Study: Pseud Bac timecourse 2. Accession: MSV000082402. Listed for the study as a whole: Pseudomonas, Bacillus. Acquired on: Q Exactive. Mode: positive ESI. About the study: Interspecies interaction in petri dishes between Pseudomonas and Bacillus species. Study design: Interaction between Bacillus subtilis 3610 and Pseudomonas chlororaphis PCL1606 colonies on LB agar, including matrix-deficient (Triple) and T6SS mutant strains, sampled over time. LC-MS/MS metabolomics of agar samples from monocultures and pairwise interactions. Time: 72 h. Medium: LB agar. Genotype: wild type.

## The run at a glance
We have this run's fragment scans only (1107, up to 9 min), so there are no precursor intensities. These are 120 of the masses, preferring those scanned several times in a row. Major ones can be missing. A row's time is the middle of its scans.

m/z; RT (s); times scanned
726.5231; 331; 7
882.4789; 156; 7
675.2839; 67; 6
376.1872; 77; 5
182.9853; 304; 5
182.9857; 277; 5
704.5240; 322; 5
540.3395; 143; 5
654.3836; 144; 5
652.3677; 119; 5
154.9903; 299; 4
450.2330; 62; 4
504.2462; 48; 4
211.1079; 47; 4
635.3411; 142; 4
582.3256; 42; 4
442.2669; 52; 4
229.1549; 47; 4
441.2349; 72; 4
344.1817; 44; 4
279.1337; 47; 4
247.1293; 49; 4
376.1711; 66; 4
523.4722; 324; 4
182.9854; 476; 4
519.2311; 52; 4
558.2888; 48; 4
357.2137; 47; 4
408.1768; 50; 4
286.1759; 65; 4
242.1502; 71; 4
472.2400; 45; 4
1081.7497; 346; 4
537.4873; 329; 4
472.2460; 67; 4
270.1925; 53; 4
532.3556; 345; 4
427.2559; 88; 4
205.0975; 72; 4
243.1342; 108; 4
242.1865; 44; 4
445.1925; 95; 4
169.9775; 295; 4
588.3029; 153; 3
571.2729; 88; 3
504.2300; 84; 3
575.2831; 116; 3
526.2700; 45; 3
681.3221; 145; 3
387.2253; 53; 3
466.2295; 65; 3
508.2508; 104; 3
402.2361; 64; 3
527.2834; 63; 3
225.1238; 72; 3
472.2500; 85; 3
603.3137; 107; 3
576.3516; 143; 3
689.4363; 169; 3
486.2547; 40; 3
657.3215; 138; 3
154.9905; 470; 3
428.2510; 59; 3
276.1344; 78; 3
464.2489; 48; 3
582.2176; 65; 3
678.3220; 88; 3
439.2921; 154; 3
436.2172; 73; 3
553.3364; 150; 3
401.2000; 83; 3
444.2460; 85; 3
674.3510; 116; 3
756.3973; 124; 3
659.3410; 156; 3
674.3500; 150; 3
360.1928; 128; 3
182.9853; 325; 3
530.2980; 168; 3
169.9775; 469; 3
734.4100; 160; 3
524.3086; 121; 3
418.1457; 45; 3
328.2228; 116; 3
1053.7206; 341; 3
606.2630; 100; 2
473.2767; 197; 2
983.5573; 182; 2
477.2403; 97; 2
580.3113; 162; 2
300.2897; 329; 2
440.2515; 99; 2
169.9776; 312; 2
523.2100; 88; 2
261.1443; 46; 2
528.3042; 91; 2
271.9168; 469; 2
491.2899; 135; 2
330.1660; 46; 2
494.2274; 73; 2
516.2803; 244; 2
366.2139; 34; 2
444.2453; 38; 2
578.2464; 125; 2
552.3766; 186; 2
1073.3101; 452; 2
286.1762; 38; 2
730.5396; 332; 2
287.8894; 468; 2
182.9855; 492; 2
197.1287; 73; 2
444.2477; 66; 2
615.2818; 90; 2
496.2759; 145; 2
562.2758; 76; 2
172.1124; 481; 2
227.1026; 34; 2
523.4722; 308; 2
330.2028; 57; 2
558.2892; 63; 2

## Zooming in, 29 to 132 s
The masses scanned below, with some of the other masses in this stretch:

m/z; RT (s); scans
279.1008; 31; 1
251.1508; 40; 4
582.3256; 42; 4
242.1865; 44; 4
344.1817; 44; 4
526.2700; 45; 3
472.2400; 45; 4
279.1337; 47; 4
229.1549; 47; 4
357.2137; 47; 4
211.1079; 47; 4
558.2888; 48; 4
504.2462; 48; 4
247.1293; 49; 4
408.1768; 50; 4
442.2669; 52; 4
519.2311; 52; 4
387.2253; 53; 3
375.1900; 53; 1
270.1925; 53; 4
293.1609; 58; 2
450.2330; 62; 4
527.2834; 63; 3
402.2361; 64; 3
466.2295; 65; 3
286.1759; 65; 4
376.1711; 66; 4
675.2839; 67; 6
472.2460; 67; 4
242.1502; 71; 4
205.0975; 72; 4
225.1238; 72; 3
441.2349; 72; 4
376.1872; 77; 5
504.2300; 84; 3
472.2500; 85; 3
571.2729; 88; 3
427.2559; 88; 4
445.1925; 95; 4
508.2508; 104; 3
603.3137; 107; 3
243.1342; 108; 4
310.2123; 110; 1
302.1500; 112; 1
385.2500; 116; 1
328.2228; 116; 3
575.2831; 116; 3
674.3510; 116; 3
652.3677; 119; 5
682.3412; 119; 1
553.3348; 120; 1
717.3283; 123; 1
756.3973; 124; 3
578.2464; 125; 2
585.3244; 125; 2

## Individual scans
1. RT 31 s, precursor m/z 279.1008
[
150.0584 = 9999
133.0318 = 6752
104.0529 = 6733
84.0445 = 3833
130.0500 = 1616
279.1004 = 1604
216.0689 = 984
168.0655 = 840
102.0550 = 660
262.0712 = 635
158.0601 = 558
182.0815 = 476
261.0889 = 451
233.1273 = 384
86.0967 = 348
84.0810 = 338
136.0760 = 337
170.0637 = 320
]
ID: Putatively gamma-Glutamylmethionine (C10H18N2O5S, [M+H]+): CSCCC(N=C(O)CCC(N)C(=O)O)C(=O)O.
Peak formulas, by exact mass: 279.1004: C10H19N2O5S+ precursor | 216.0689: C9H14NO3S+ (loss of CH5NO2) | 170.0637: C8H12NOS+ | 168.0655: C8H10NO3+ | 150.0584: C5H12NO2S+ | 133.0318: C5H9O2S+ (piece *C(CCSC)C(=O)O) | 130.0500: C5H8NO3+ | 104.0529: C4H10NS+ | 102.0550: C4H8NO2+ (piece *CCC(N)C(=O)O) | 84.0445: C4H6NO+

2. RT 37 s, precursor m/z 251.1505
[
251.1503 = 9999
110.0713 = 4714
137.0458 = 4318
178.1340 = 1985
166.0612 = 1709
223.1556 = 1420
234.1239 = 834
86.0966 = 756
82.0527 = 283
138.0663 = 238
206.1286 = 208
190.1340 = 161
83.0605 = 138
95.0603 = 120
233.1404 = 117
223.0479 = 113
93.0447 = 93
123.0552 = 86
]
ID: The ion is C12H19N4O2+. May be an in-source fragment. (p = 1.00).
Peak formulas, by exact mass: 251.1503: C12H19N4O2+ precursor | 234.1239: C12H16N3O2+ (loss of NH3) | 223.1556: C11H19N4O+ (loss of CO) | 206.1286: C11H16N3O+ (loss of CH3NO) | 178.1340: C10H16N3+ (loss of C2H3NO2) | 166.0612: C7H8N3O2+ (loss of C5H11N) | 138.0663: C6H8N3O+ | 137.0458: C5H5N4O+ | 110.0713: C5H8N3+ | 86.0966: C5H12N+

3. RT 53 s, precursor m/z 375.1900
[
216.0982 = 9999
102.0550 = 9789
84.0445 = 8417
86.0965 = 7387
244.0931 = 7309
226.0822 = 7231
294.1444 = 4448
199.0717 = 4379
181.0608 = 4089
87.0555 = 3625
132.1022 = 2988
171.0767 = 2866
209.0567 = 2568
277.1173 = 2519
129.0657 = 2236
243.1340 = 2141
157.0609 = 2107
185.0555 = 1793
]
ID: Ion C15H27N4O7+, likely [M+H]+ of C15H26N4O7; structure open. (p = 0.99).
Peak formulas, by exact mass: 294.1444: C14H20N3O4+ | 277.1173: C14H17N2O4+ | 244.0931: C9H14N3O5+ | 243.1340: C11H19N2O4+ | 226.0822: C9H12N3O4+ | 216.0982: C8H14N3O4+ | 199.0717: C8H11N2O4+ | 185.0555: C7H9N2O4+ | 181.0608: C8H9N2O3+ | 171.0767: C7H11N2O3+ | 157.0609: C6H9N2O3+ | 132.1022: C6H14NO2+ | 129.0657: C5H9N2O2+ | 102.0550: C4H8NO2+ | 87.0555: C3H7N2O+ | 86.0965: C5H12N+ | 84.0445: C4H6NO+

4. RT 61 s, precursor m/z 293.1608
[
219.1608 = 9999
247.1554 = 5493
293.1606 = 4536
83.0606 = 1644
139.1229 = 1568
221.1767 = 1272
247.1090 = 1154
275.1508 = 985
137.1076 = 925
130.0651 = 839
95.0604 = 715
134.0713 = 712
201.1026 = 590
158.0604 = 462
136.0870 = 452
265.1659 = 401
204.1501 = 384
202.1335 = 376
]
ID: C14H21N4O3+ fits the precursor's mass; [M+H]+ of C14H20N4O3. Structure not assigned.
Peak formulas, by exact mass: 293.1606: C14H21N4O3+ precursor | 275.1508: C14H19N4O2+ (loss of H2O) | 265.1659: C13H21N4O2+ (loss of CO) | 247.1554: C13H19N4O+ (loss of CH2O2) | 247.1090: C13H15N2O3+ (loss of CH6N2) | 221.1767: C12H21N4+ (loss of C2O3) | 219.1608: C12H19N4+ (loss of C2H2O3) | 201.1026: C12H13N2O+ (loss of C2H8N2O2) | 158.0604: C10H8NO+ | 139.1229: C8H15N2+ | 137.1076: C8H13N2+ | 136.0870: C7H10N3+ | 134.0713: C7H8N3+ | 130.0651: C9H8N+ | 95.0604: C5H7N2+ | 83.0606: C4H7N2+

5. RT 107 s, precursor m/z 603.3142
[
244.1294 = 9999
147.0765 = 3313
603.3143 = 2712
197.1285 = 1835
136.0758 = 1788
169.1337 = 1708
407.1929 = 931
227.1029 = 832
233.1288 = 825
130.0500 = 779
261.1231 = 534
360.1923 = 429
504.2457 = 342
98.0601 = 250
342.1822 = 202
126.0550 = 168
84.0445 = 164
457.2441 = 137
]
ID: [M+H]+ of C29H42N6O8; probably CC(C)C(N)C(=O)N1CCCC1C(=O)NC(Cc1ccc(O)cc1)C(=O)N1CCCC1C(=O)NC(CCC(N)=O)C(=O)O or a near isomer. (p = 0.78). Likely class: Polypeptides.
Peak formulas, by exact mass: 603.3143: C29H43N6O8+ precursor | 407.1929: C19H27N4O6+ | 360.1923: C19H26N3O4+ | 261.1231: C14H17N2O3+ | 244.1294: C10H18N3O4+ | 233.1288: C13H17N2O2+ | 227.1029: C10H15N2O4+ | 197.1285: C10H17N2O2+ | 169.1337: C9H17N2O+ | 147.0765: C5H11N2O3+ | 136.0758: C8H10NO+ | 130.0500: C5H8NO3+

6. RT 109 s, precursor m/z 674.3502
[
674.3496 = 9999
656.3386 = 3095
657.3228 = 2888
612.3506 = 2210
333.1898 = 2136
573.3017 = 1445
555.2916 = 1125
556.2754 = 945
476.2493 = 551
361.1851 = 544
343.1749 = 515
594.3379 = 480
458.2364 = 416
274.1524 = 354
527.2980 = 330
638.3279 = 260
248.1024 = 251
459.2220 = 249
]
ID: Best ion formula, uncertain: C30H49N7NaO9+. (p = 0.64).
Peak formulas, by exact mass: 674.3496: C30H49N7NaO9+ precursor | 657.3228: C30H46N6NaO9+ (loss of NH3) | 656.3386: C30H47N7NaO8+ (loss of H2O) | 612.3506: C29H47N7NaO6+ (loss of CH2O3) | 248.1024: C12H14N3O3+

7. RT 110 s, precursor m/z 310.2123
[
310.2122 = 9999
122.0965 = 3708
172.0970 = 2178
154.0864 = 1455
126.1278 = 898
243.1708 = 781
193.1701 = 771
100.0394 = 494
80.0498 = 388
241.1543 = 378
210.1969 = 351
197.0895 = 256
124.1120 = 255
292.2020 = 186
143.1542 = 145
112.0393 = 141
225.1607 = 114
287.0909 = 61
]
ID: Ion C16H28N3O3+, likely [M+H]+ of C16H27N3O3; structure open. (p = 0.72).
Possible structures for C16H27N3O3 [M+H]+ (probability): O=C(O)CCC(=O)NCCCCNCCCCn1cccc1 (in silico) (16%) | none of these (84%)
Peak formulas, by exact mass: 310.2122: C16H28N3O3+ precursor | 292.2020: C16H26N3O2+ (loss of H2O) | 243.1708: C12H23N2O3+ (loss of C4H5N) | 241.1543: C12H21N2O3+ (loss of C4H7N) | 210.1969: C12H24N3+ | 193.1701: C12H21N2+ | 172.0970: C8H14NO3+ | 154.0864: C8H12NO2+ | 126.1278: C8H16N+ | 124.1120: C8H14N+ | 122.0965: C8H12N+ | 100.0394: C4H6NO2+ | 80.0498: C5H6N+

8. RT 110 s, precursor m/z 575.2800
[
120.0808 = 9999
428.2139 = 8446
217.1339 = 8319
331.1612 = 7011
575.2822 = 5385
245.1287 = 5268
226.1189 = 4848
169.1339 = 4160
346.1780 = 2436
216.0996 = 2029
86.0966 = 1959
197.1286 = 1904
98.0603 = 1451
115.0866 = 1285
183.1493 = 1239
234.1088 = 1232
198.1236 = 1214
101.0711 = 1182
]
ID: [M+H]+ of C27H38N6O8; probably NC(=O)CCC(NC(=O)C1CCCN1C(=O)C1CCCN1C(=O)C(N)Cc1ccccc1)C(=O)NC(CO)C(=O)O or a near isomer. (p = 0.77).
Peak formulas, by exact mass: 575.2822: C27H39N6O8+ precursor | 428.2139: C18H30N5O7+ | 331.1612: C13H23N4O6+ | 245.1287: C14H17N2O2+ | 234.1088: C8H16N3O5+ | 226.1189: C10H16N3O3+ | 217.1339: C13H17N2O+ | 198.1236: C9H16N3O2+ | 197.1286: C10H17N2O2+ | 183.1493: C10H19N2O+ | 169.1339: C9H17N2O+ | 120.0808: C8H10N+ | 115.0866: C5H11N2O+ | 101.0711: C4H9N2O+ | 98.0603: C5H8NO+ | 86.0966: C5H12N+

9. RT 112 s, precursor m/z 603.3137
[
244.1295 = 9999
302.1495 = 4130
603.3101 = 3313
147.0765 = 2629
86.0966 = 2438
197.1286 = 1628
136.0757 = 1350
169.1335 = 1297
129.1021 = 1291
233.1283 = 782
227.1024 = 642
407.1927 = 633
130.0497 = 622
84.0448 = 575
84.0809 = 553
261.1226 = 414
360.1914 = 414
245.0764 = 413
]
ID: Best ion formula, uncertain: C29H43N6O8+. (p = 0.61).
Possible structures for C29H42N6O8 [M+H]+ (probability): CC(C)C(NC(=O)C1CCCN1)C(=O)NC(Cc1ccc(O)cc1)C(=O)N1CCCC1C(=O)NC(CCC(N)=O)C(=O)O (in silico) (9%) | CC(C)C(N)C(=O)N1CCCC1C(=O)NC(Cc1ccc(O)cc1)C(=O)N1CCCC1C(=O)NC(CCC(N)=O)C(=O)O (8%) | none of these (83%)
Peak formulas, by exact mass: 603.3101: C29H43N6O8+ precursor | 407.1927: C19H27N4O6+ | 360.1914: C19H26N3O4+ | 302.1495: C16H20N3O3+ | 261.1226: C14H17N2O3+ | 245.0764: C9H13N2O6+ | 244.1295: C10H18N3O4+ | 233.1283: C13H17N2O2+ | 227.1024: C10H15N2O4+ | 197.1286: C10H17N2O2+ | 169.1335: C9H17N2O+ | 147.0765: C5H11N2O3+ | 136.0757: C8H10NO+ | 130.0497: C5H8NO3+ | 129.1021: C6H13N2O+ | 86.0966: C5H12N+ | 84.0809: C5H10N+ | 84.0448: C4H6NO+

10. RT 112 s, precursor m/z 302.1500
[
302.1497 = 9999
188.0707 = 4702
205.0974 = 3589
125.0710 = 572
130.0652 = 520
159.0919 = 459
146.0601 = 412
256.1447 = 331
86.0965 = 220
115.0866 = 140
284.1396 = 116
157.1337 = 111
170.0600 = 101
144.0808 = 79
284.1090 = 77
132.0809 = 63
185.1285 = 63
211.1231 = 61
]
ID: The ion is C16H20N3O3+. (p = 0.93). Likely class: Carboxylic acids and derivatives.
Peak formulas, by exact mass: 302.1497: C16H20N3O3+ precursor | 256.1447: C15H18N3O+ (loss of CH2O2) | 205.0974: C11H13N2O2+ (loss of C5H7NO) | 188.0707: C11H10NO2+ | 159.0919: C10H11N2+ | 146.0601: C9H8NO+ | 130.0652: C9H8N+ | 125.0710: C6H9N2O+ | 86.0965: C5H12N+

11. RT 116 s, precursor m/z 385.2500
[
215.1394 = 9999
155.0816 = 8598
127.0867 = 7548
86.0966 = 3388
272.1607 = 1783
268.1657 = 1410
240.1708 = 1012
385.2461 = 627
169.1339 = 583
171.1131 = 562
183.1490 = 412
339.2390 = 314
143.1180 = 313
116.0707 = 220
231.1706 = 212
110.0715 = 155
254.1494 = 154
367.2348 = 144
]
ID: By mass alone: 171.1131 C8H15N2O2+, 169.1339 C9H17N2O+, 155.0816 C7H11N2O2+, 127.0867 C6H11N2O+, 86.0966 C5H12N+. Possible markers: 86.0966 (leucine or isoleucine immonium). Candidate ion formulas, none certain: C23H33N2O3+, score 0.22.

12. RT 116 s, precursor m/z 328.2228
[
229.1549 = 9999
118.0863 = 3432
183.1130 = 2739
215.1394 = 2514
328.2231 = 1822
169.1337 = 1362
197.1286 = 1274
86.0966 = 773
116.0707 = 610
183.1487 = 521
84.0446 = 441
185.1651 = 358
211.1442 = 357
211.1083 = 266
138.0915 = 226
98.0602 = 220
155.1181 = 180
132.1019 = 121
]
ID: Ion C16H30N3O4+, likely [M+H]+ of C16H29N3O4; structure open. (p = 0.99).
Possible structures for C16H29N3O4 [M+H]+ (probability): CCC(C)C(NC(=O)C1CCCN1C(=O)C(N)C(C)C)C(=O)O (29%) | Diprotin B, CC(C)CC(NC(=O)C1CCCN1C(=O)C(N)C(C)C)C(=O)O (26%) | Ile-Pro-Val, CCC(C)C(N)C(=O)N1CCCC1C(=O)NC(C(=O)O)C(C)C (5%) | none of these (40%)
Peak formulas, by exact mass: 328.2231: C16H30N3O4+ precursor | 229.1549: C11H21N2O3+ (loss of C5H9NO) | 215.1394: C10H19N2O3+ | 197.1286: C10H17N2O2+ | 183.1487: C10H19N2O+ | 183.1130: C9H15N2O2+ | 169.1337: C9H17N2O+ | 118.0863: C5H12NO2+ | 116.0707: C5H10NO2+ | 86.0966: C5H12N+ | 84.0446: C4H6NO+

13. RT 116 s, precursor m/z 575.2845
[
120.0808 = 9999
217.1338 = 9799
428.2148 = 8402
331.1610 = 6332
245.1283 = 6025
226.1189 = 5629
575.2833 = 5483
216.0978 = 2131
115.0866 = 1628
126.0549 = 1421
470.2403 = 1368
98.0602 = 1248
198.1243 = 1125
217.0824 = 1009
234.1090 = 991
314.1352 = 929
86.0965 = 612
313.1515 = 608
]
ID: [M+H]+ of C27H38N6O8; probably NC(=O)CCC(NC(=O)C1CCCN1C(=O)C1CCCN1C(=O)C(N)Cc1ccccc1)C(=O)NC(CO)C(=O)O or a near isomer. (p = 0.78).
Peak formulas, by exact mass: 575.2833: C27H39N6O8+ precursor | 470.2403: C24H32N5O5+ | 428.2148: C18H30N5O7+ | 331.1610: C13H23N4O6+ | 314.1352: C13H20N3O6+ | 313.1515: C13H21N4O5+ | 245.1283: C14H17N2O2+ | 234.1090: C8H16N3O5+ | 226.1189: C10H16N3O3+ | 217.1338: C13H17N2O+ | 216.0978: C8H14N3O4+ | 198.1243: C9H16N3O2+ | 126.0549: C6H8NO2+ | 120.0808: C8H10N+ | 115.0866: C5H11N2O+ | 98.0602: C5H8NO+ | 86.0965: C5H12N+

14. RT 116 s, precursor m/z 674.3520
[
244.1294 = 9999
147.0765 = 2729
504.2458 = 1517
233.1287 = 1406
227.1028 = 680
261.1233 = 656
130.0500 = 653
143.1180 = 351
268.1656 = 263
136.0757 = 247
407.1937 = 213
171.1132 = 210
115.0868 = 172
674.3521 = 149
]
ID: Ion C30H49N7NaO9+, likely [M+Na]+ of C30H49N7O9; structure open. Another ion of the same compound would help confirm this. (p = 0.80).
Peak formulas, by exact mass: 674.3521: C30H49N7NaO9+ precursor | 261.1233: C14H17N2O3+ | 233.1287: C13H17N2O2+ | 147.0765: C5H11N2O3+ | 130.0500: C5H8NO3+

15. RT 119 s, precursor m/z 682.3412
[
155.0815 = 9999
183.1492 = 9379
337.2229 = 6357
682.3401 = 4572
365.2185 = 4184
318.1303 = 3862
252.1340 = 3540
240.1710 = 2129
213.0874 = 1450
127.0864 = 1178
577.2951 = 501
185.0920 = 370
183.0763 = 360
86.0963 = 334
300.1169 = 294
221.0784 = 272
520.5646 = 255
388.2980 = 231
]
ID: Ion C30H48N7O11+, likely [M+H]+ of C30H47N7O11; structure open. (p = 0.98).
Peak formulas, by exact mass: 682.3401: C30H48N7O11+ precursor | 252.1340: C12H18N3O3+ | 240.1710: C12H22N3O2+ | 183.1492: C10H19N2O+ | 155.0815: C7H11N2O2+ | 127.0864: C6H11N2O+

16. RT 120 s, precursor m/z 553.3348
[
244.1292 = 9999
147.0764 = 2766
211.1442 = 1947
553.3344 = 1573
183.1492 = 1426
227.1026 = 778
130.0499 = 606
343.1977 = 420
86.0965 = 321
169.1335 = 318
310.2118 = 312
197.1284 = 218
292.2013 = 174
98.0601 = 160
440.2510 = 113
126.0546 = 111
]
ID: [M+H]+ of C26H44N6O7; a weak lead is CC(C)CC(N)C(=O)N1CCCC1C(=O)NC(C(=O)N1CCCC1C(=O)NC(CCC(N)=O)C(=O)O)C(C)C or something close to it. (p = 0.54).
Peak formulas, by exact mass: 553.3344: C26H45N6O7+ precursor | 343.1977: C15H27N4O5+ | 244.1292: C10H18N3O4+ | 227.1026: C10H15N2O4+ | 211.1442: C11H19N2O2+ | 183.1492: C10H19N2O+ | 147.0764: C5H11N2O3+ | 130.0499: C5H8NO3+

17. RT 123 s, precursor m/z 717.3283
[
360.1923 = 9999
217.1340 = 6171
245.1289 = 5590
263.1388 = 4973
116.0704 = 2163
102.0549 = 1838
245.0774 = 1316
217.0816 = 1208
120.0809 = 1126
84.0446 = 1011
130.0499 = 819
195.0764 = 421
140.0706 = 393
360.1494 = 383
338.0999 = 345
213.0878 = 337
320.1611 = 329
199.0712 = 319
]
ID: By mass alone: 130.0499 C5H8NO3+, 120.0809 C8H10N+, 116.0704 C5H10NO2+, 102.0549 C4H8NO2+, 84.0446 C4H6NO+. Candidate ion formulas, none certain: C29H53N2O18+, score 0.11.

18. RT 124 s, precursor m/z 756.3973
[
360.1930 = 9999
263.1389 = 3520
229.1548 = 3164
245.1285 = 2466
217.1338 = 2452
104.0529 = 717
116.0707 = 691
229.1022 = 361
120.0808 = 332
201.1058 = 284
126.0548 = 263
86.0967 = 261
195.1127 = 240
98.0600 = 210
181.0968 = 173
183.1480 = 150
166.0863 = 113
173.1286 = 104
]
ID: By mass alone: 116.0707 C5H10NO2+.

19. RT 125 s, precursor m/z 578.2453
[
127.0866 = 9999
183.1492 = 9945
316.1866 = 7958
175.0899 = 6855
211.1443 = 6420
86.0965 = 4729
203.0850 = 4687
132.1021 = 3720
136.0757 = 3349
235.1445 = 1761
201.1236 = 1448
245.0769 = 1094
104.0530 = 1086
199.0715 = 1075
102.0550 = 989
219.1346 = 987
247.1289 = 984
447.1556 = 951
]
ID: By mass alone: 136.0757 C8H10NO+, 132.1021 C6H14NO2+, 127.0866 C6H11N2O+, 102.0550 C4H8NO2+, 86.0965 C5H12N+. Possible markers: 136.0757 (tyrosine immonium), 86.0965 (leucine or isoleucine immonium).

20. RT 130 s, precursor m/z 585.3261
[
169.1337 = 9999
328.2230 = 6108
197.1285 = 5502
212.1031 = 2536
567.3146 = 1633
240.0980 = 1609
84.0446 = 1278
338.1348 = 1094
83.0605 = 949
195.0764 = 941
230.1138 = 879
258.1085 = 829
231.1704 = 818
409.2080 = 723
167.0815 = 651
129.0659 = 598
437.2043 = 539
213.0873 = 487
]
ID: [M+H]+ of C26H44N6O9; a weak lead is CC(C)CC(NC(=O)C(NC(=O)C1CCCN1C(=O)C(CCC(=O)O)NC(=O)C(N)CCC(N)=O)C(C)C)C(=O)O or something close to it. (p = 0.51). Likely class: Carboxylic acids and derivatives.
Possible structures for C26H44N6O9 [M+H]+ (probability): CC(C)CC(NC(=O)C(NC(=O)C1CCCN1C(=O)C(CCC(=O)O)NC(=O)C(N)CCC(N)=O)C(C)C)C(=O)O (34%) | none of these (66%)
Peak formulas, by exact mass: 567.3146: C26H43N6O8+ (loss of H2O) | 437.2043: C20H29N4O7+ | 409.2080: C19H29N4O6+ | 338.1348: C15H20N3O6+ | 328.2230: C16H30N3O4+ | 258.1085: C10H16N3O5+ | 240.0980: C10H14N3O4+ | 231.1704: C11H23N2O3+ | 230.1138: C9H16N3O4+ | 213.0873: C9H13N2O4+ | 212.1031: C9H14N3O3+ | 197.1285: C10H17N2O2+ | 195.0764: C9H11N2O3+ | 169.1337: C9H17N2O+ | 167.0815: C8H11N2O2+ | 129.0659: C5H9N2O2+ | 84.0446: C4H6NO+ | 83.0605: C4H7N2+

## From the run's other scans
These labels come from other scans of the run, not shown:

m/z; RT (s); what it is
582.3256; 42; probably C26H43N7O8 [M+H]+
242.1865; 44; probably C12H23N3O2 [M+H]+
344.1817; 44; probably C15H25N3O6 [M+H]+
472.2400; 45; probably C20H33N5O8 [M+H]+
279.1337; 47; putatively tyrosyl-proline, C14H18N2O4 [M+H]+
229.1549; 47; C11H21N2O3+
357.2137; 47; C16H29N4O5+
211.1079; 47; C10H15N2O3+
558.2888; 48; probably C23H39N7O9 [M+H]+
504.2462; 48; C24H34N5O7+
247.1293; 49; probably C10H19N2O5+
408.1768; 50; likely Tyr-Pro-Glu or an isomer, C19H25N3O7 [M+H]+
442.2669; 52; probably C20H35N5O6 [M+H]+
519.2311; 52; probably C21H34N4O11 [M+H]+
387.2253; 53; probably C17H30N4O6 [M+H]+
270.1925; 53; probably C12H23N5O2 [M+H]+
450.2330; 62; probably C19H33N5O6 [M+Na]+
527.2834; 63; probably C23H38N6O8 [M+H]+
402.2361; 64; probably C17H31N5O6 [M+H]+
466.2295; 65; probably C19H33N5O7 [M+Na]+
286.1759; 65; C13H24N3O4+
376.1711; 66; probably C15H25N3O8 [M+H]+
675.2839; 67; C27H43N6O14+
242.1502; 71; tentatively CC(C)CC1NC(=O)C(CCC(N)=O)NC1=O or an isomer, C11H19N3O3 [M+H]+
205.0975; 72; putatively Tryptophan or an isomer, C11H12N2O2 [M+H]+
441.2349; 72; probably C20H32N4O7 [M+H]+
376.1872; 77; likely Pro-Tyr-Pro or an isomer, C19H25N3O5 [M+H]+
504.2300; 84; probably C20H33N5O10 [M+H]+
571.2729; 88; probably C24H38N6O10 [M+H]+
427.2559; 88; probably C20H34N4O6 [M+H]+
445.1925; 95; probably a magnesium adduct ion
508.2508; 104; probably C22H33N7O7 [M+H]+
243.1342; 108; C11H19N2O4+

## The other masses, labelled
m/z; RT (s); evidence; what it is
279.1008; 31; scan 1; putatively gamma-Glutamylmethionine, C10H18N2O5S [M+H]+
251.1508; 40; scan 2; C12H19N4O2+
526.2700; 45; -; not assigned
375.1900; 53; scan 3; probably C15H26N4O7 [M+H]+
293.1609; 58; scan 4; probably C14H20N4O3 [M+H]+
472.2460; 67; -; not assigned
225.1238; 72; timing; probably [M+H-NH3]+ of the molecule that gives 242.1502 (tentatively CC(C)CC1NC(=O)C(CCC(N)=O)NC1=O or an isomer)
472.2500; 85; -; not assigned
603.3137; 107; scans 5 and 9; likely CC(C)C(N)C(=O)N1CCCC1C(=O)NC(Cc1ccc(O)cc1)C(=O)N1CCCC1C(=O)NC(CCC(N)=O)C(=O)O or an isomer, C29H42N6O8 [M+H]+
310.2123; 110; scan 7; probably C16H27N3O3 [M+H]+
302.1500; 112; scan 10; C16H20N3O3+
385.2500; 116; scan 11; not assigned
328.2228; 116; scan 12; probably C16H29N3O4 [M+H]+
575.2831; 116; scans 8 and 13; likely NC(=O)CCC(NC(=O)C1CCCN1C(=O)C1CCCN1C(=O)C(N)Cc1ccccc1)C(=O)NC(CO)C(=O)O or an isomer, C27H38N6O8 [M+H]+
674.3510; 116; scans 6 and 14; probably C30H49N7O9 [M+Na]+
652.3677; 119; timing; probably [M+H]+ of the molecule that gives 674.3510 (C30H49N7O9)
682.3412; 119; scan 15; probably C30H47N7O11 [M+H]+
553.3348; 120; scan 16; tentatively CC(C)CC(N)C(=O)N1CCCC1C(=O)NC(C(=O)N1CCCC1C(=O)NC(CCC(N)=O)C(=O)O)C(C)C or an isomer, C26H44N6O7 [M+H]+
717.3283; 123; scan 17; not assigned
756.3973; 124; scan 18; not assigned
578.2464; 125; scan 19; not assigned
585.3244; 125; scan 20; tentatively CC(C)CC(NC(=O)C(NC(=O)C1CCCN1C(=O)C(CCC(=O)O)NC(=O)C(N)CCC(N)=O)C(C)C)C(=O)O or an isomer, C26H44N6O9 [M+H]+

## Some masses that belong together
- At 71 s, 2 masses probably come from one molecule, tentatively CC(C)CC1NC(=O)C(CCC(N)=O)NC1=O or an isomer (C11H19N3O3): 242.1502 [M+H]+ and 225.1238 [M+H-NH3]+.
- At 116 s, 2 masses probably come from one molecule, C30H49N7O9: 674.3510 [M+Na]+ and 652.3677 [M+H]+.